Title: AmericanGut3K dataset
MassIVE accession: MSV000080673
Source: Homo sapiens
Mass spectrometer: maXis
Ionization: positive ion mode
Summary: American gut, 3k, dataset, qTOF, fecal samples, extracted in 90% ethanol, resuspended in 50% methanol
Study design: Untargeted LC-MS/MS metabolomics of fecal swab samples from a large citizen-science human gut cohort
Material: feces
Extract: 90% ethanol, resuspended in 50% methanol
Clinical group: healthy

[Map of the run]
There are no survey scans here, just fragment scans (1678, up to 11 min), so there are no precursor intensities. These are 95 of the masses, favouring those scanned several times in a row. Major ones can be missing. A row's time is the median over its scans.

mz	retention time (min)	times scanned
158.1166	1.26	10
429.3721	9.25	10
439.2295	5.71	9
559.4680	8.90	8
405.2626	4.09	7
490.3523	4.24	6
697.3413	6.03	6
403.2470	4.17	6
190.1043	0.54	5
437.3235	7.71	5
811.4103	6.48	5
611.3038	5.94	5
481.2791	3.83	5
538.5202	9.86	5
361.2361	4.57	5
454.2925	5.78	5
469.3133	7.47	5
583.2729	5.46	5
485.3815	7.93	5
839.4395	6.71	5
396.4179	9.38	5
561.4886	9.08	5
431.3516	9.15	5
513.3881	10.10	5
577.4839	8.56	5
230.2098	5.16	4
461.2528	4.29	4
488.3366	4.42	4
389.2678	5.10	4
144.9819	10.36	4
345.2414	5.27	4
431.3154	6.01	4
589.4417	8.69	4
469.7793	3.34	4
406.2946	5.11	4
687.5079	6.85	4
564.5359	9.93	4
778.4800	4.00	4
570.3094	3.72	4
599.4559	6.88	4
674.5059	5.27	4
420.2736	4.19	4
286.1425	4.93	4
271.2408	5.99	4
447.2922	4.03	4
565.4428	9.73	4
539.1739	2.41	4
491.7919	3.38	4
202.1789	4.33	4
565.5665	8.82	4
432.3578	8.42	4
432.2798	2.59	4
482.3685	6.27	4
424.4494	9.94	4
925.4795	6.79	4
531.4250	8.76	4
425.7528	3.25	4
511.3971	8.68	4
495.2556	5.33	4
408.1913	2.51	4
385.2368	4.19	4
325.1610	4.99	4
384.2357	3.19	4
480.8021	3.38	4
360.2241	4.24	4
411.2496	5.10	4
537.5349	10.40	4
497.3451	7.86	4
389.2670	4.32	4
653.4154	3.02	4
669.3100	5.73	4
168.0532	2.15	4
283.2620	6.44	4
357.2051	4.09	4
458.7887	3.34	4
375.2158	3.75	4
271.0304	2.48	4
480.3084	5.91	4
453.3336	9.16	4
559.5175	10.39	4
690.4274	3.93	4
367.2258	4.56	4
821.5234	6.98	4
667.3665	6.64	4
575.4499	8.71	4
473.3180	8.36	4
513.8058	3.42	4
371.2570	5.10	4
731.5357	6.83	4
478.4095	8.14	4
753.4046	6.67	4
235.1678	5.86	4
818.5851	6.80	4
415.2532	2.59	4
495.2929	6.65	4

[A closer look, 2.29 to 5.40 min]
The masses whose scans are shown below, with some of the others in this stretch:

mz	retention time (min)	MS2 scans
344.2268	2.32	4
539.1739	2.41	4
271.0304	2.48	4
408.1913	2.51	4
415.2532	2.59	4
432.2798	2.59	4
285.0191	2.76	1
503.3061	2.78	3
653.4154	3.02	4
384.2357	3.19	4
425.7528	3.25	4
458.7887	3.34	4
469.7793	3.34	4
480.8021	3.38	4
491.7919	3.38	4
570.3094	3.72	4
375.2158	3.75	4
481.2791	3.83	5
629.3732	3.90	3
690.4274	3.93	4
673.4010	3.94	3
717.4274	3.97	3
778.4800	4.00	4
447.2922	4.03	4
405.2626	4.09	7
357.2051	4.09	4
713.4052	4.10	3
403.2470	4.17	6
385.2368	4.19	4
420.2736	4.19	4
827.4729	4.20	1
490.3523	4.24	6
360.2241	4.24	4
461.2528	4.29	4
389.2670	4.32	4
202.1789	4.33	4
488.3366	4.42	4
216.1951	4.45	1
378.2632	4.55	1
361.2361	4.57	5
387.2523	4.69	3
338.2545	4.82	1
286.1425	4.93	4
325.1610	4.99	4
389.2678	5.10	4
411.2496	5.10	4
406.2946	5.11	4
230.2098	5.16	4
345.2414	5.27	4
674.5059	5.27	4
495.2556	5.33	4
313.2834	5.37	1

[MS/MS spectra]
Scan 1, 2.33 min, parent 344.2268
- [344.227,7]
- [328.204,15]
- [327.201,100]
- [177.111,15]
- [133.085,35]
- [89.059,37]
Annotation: C14H30O8, seen as [M+NH4]+; assigned to heptaethylene glycol, OCCOCCOCCOCCOCCOCCOCCO. Confidence 0.97. Likely class: Organooxygen compounds.
Chance of each structure for C14H30O8 [M+NH4]+: heptaethylene glycol, OCCOCCOCCOCCOCCOCCOCCO (0.97); something else (0.03)

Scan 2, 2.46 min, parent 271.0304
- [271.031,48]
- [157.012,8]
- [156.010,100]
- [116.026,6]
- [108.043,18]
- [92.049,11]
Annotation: Neutral formula C9H10N4O2S2 ([M+H]+); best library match sulfamethizole, SMILES Cc1nnc(NS(=O)(=O)c2ccc(N)cc2)s1. Compound class: Benzene and substituted derivatives.

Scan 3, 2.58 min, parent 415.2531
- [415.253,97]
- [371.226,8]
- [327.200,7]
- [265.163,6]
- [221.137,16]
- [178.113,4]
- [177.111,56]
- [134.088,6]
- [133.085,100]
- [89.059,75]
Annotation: Fragment formulas: 371.226 C16H35O9+, 327.200 C14H31O8+, 221.137 C10H21O5+, 177.111 C8H17O4+, 133.085 C6H13O3+, 89.059 C4H9O2+. Level 2: Nonaethylene glycol | C18H38O10 | [M+H]+ | OCCOCCOCCOCCOCCOCCOCCOCCOCCO. Class: Organic oxygen compounds / Organooxygen compounds.

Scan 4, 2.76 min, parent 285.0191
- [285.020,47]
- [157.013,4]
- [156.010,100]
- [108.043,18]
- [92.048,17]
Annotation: Sulfachloropyridazine, C10H9ClN4O2S, [M+H]+, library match (level 2). SMILES Nc1ccc(S(=O)(=O)Nc2ccc(Cl)nn2)cc1 Could also be Sulfaclozine (Nc1ccc(S(=O)(=O)Nc2cncc(Cl)n2)cc1). Compound class: Benzenoids / Benzene and substituted derivatives.

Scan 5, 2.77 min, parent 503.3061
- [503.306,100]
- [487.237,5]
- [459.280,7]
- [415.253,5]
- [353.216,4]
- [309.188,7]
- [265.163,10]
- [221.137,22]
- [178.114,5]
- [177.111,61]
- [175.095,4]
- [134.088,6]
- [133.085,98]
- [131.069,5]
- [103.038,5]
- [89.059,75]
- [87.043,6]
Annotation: Fragment formulas: 265.163 C12H25O6+, 221.137 C10H21O5+, 177.111 C8H17O4+, 89.059 C4H9O2+. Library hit: undecaethylene glycol; C22H46O12; [M+H]+; OCCOCCOCCOCCOCCOCCOCCOCCOCCOCCOCCO. Belongs to Organic oxygen compounds > Organooxygen compounds.

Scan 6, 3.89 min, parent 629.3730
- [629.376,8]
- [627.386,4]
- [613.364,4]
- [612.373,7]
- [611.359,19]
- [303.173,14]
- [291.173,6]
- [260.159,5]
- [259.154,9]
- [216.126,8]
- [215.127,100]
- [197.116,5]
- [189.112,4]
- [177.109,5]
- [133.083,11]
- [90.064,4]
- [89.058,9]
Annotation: Peaks explained: 611.359 C29H55O13+, 303.173 C22H23O+, 291.173 C21H23O+, 259.154 C13H23O5+, 215.127 C11H19O4+, 197.116 C11H17O3+. C29H57O14+; most likely C29H56O14 as [M+H]+. No structure assigned. Confidence 0.90.
Chance of each structure for C29H56O14 [M+H]+: O=C(O)CCCCCCCC(=O)OCCOCCOCCOCCOCCOCCOCCOCCOCCOCCO (in silico) (0.20); something else (0.80)

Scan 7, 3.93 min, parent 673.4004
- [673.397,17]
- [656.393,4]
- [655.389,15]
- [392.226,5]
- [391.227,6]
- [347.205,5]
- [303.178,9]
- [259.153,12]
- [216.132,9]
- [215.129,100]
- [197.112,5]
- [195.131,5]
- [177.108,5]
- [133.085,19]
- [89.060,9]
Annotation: Peaks explained: 655.389 C31H59O14+, 215.129 C11H19O4+, 133.085 C6H13O3+. C31H61O15+; most likely C31H60O15 as [M+H]+. No structure assigned. Confidence 0.93.
Chance of each structure for C31H60O15 [M+H]+: O=C(O)CCCCCCCC(=O)OCCOCCOCCOCCOCCOCCOCCOCCOCCOCCOCCO (in silico) (0.22); something else (0.78)

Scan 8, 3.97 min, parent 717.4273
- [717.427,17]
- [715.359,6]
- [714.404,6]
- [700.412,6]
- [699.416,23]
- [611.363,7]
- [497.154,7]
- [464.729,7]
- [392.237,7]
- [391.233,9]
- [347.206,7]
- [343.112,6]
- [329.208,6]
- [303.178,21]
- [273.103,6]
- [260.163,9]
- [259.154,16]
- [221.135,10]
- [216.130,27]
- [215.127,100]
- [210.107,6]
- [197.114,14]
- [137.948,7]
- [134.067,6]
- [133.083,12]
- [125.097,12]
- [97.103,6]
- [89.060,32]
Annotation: Fragment formulas: 699.416 C33H63O15+, 303.178 C15H27O6+, 215.127 C11H19O4+, 89.060 C4H9O2+. C33H65O16+; most likely C33H64O16 as [M+H]+. No structure assigned. Confidence 0.91.
Chance of each structure for C33H64O16 [M+H]+: O=C(O)CCCCCCCC(=O)OCCOCCOCCOCCOCCOCCOCCOCCOCCOCCOCCOCCO (in silico) (0.21); something else (0.79)

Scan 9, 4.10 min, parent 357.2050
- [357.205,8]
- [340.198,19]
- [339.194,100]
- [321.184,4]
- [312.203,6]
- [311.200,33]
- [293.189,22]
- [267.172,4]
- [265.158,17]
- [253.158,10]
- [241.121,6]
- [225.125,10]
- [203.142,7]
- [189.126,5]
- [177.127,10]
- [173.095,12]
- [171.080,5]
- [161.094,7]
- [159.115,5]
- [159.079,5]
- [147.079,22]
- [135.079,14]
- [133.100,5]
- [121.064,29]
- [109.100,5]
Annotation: Fragments: 339.194 C22H27O3+, 311.200 C21H27O2+, 293.189 C21H25O+, 265.158 C19H21O+, 147.079 C10H11O+, 121.064 C8H9O+. Composition C22H29O4+; not identified further. Confidence 1.00. Likely class: Steroids and steroid derivatives.

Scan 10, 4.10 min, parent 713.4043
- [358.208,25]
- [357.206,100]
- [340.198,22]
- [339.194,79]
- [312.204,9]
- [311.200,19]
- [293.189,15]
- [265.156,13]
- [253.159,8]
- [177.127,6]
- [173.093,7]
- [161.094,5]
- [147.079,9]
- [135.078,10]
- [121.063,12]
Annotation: Assigned ions: 357.206 C22H29O4+, 339.194 C22H27O3+. Composition C44H57O8+; not identified further. Confidence 0.94. Likely class: Steroids and steroid derivatives.

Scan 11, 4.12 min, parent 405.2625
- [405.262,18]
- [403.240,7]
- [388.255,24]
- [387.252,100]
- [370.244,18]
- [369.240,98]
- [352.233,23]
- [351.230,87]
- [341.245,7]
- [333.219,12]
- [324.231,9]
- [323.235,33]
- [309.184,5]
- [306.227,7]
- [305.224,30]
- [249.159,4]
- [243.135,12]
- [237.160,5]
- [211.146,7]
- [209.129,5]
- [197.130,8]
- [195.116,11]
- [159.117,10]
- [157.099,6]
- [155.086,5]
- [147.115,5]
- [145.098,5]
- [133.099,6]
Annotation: Neutral losses: H2O (water) to 387.252, H4O2 (two waters) to 369.240. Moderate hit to 3a-7,12-diketo-cholanic-acid, CC(CCC(=O)O)C1CCC2C3C(=O)CC4CC(O)CCC4(C)C3CC(=O)C12C; C24H36O5 as [M+H]+. The formula is firmer than the structure. (Steroids and steroid derivatives)

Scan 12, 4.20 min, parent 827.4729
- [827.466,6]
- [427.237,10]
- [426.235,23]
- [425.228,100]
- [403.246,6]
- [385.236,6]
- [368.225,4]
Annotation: Composition C48H68NaO10+; not identified further. Confidence 0.96. Likely class: Steroids and steroid derivatives.

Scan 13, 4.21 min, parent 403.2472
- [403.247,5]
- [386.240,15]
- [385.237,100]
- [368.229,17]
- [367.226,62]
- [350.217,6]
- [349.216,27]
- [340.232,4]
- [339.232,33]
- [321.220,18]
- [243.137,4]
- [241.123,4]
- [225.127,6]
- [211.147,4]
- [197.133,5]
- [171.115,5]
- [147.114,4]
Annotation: Fragment formulas: 385.237 C24H33O4+, 367.226 C24H31O3+, 349.216 C24H29O2+, 339.232 C23H31O2+. [M+H]+ of Dehydrocholic acid (C24H34O5); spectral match. CC(CCC(=O)O)C1CCC2C3C(=O)CC4CC(=O)CCC4(C)C3CC(=O)C12C. Compound class: Lipids and lipid-like molecules / Steroids and steroid derivatives.

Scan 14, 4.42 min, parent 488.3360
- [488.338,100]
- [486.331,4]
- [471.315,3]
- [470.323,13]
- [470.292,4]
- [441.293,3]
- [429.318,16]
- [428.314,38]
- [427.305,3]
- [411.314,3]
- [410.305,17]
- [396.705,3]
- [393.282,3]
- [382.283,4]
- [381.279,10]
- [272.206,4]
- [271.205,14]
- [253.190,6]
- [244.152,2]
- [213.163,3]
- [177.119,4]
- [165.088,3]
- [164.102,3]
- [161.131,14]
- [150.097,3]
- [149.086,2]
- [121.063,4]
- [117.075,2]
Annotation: Assigned product ions: 470.323 C29H44NO4+, 428.314 C27H42NO3+, 410.305 C27H40NO2+, 381.279 C26H37O2+, 271.205 C19H27O+, 213.163 C16H21+. C29H46NO5+; most likely C29H45NO5 as [M+H]+. No structure assigned. Confidence 0.91. Likely class: Steroids and steroid derivatives.

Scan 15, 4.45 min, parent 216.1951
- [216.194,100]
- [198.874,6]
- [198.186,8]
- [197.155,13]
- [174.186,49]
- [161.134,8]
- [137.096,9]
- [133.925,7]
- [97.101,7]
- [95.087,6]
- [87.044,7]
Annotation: Peaks explained: 198.186 C12H24NO+, 174.186 C10H24NO+, 97.101 C7H13+, 87.044 C4H7O2+. C12H26NO2+; most likely C12H25NO2 as [M+H]+. No structure assigned. Confidence 0.92.

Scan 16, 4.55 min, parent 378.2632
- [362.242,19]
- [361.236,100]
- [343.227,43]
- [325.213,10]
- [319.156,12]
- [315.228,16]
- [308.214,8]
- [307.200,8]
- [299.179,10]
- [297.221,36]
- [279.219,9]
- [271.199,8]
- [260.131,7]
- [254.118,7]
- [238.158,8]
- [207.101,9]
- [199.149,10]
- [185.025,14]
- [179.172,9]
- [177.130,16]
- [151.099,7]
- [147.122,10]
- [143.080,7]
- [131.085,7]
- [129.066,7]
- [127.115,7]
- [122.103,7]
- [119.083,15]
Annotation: Peaks explained: 361.236 C22H33O4+, 343.227 C22H31O3+, 297.221 C21H29O+, 199.149 C15H19+. Composition C22H36NO4+; not identified further. Confidence 0.97.

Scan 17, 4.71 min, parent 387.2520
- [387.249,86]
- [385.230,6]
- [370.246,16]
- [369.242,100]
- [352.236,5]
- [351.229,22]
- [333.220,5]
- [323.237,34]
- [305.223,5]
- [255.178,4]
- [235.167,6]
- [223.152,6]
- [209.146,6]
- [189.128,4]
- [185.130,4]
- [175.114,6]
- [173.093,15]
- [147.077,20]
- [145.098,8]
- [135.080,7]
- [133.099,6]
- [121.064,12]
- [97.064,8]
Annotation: Peaks explained: 369.242 C24H33O3+, 351.229 C24H31O2+, 323.237 C23H31O+. C24H35O4+; most likely C24H34O4 as [M+H]+. No structure assigned. Confidence 0.90. Likely class: Steroids and steroid derivatives.
Chance of each structure for C24H34O4 [M+H]+: 3,12-Dioxochol-4-en-24-oic Acid, CC(CCC(=O)O)C1CCC2C3CCC4=CC(=O)CCC4(C)C3CC(=O)C12C (0.40); CC12CCC(=O)C=C1CCC1C2CCC2(C)C1C1CCC1C2(O)CCC(=O)O (0.03); something else (0.57)

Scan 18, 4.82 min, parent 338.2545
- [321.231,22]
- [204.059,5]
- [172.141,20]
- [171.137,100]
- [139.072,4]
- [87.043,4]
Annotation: Composition C16H36NO6+; not identified further. This ion alone may not settle the call. Confidence 0.90.

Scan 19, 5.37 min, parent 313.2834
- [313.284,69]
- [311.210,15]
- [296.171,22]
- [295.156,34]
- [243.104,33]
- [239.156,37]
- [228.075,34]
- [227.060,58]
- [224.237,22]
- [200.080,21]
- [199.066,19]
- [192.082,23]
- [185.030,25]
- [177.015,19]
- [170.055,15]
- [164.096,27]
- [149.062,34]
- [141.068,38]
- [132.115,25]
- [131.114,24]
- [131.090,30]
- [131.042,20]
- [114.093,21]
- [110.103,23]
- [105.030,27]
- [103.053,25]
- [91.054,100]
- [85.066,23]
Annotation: By mass alone: 103.053 C8H7+, 91.054 C7H7+.

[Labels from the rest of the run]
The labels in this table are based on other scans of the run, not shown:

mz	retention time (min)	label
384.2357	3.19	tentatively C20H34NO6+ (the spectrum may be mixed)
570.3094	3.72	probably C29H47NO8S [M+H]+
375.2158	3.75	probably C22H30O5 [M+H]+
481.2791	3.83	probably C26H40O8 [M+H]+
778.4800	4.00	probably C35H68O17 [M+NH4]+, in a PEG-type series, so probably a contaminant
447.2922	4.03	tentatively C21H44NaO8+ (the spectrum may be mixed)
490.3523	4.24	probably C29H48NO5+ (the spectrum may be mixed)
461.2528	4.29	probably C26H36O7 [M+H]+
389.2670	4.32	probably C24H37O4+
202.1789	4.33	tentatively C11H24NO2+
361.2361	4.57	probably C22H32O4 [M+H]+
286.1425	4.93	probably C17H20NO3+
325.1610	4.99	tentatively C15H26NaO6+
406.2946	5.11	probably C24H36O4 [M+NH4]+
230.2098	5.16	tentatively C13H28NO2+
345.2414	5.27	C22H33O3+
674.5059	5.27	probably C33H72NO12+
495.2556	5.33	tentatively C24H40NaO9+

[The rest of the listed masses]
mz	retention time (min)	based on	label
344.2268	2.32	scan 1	heptaethylene glycol, C14H30O8 [M+NH4]+, usually a lab contaminant
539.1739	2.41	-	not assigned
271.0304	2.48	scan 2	putatively sulfamethizole, C9H10N4O2S2 [M+H]+, often an added standard
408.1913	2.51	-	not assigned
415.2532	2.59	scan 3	putatively Nonaethylene glycol, C18H38O10 [M+H]+, usually a lab contaminant
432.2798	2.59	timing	probably [M+NH4]+ of the molecule that gives 415.2532 (putatively Nonaethylene glycol), usually a lab contaminant
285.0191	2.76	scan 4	putatively Sulfachloropyridazine or an isomer, C10H9ClN4O2S [M+H]+, often an added standard
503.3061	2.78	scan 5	putatively undecaethylene glycol, C22H46O12 [M+H]+, usually a lab contaminant
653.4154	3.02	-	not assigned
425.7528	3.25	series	probably a PEG-type polymer or detergent, in a series with steps of C2H4O
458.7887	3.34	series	probably a PEG-type polymer or detergent, in a series with steps of C2H4O
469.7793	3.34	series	probably a PEG-type polymer or detergent, in a series with steps of C2H4O
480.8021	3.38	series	probably a PEG-type polymer or detergent, in a series with steps of C2H4O
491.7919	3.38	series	probably a PEG-type polymer or detergent, in a series with steps of C2H4O
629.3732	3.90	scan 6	probably C29H56O14 [M+H]+, in a PEG-type series, so probably a contaminant
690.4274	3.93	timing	probably [M+NH4]+ of the molecule that gives 673.4010 (C31H60O15), in a PEG-type series, so probably a contaminant
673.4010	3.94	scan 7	probably C31H60O15 [M+H]+, in a PEG-type series, so probably a contaminant
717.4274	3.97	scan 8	probably C33H64O16 [M+H]+, in a PEG-type series, so probably a contaminant
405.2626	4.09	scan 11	tentatively 3a-7,12-diketo-cholanic-acid or an isomer, C24H36O5 [M+H]+
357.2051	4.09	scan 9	C22H29O4+
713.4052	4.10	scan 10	C44H57O8+
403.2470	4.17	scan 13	putatively Dehydrocholic acid, C24H34O5 [M+H]+
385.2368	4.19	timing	probably [M+H-H2O]+ of the molecule that gives 403.2470 (putatively Dehydrocholic acid)
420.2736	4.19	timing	probably [M+NH4]+ of the molecule that gives 403.2470 (putatively Dehydrocholic acid)
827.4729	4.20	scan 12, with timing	probably [2M+Na]+ of the molecule that gives 403.2470 (putatively Dehydrocholic acid)
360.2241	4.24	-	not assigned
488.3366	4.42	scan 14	probably C29H45NO5 [M+H]+
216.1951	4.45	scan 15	probably C12H25NO2 [M+H]+
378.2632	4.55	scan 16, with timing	probably [M+NH4]+ of the molecule that gives 361.2361 (C22H32O4)
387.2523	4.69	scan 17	probably C24H34O4 [M+H]+
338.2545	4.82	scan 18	probably C16H36NO6+
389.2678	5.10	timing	probably [M+H]+ of the molecule that gives 406.2946 (C24H36O4)
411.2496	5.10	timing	probably [M+Na]+ of the molecule that gives 406.2946 (C24H36O4)
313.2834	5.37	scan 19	not assigned

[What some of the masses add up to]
- At 2.59 min, 2 masses probably come from one molecule, putatively Nonaethylene glycol (C18H38O10), usually a lab contaminant: 415.2532 [M+H]+ and 432.2798 [M+NH4]+.
- At 3.94 min, 2 masses probably come from one molecule, C31H60O15, in a PEG-type series, so probably a contaminant: 673.4010 [M+H]+ and 690.4274 [M+NH4]+.
- At 4.17 min, 4 masses probably come from one molecule, putatively Dehydrocholic acid (C24H34O5): 403.2470 [M+H]+, 420.2736 [M+NH4]+, 385.2368 [M+H-H2O]+ and 827.4729 [2M+Na]+.
- At 4.57 min, 2 masses probably come from one molecule, C22H32O4: 361.2361 [M+H]+ and 378.2632 [M+NH4]+.
- At 5.11 min, 3 masses probably come from one molecule, C24H36O4: 406.2946 [M+NH4]+, 389.2678 [M+H]+ and 411.2496 [M+Na]+.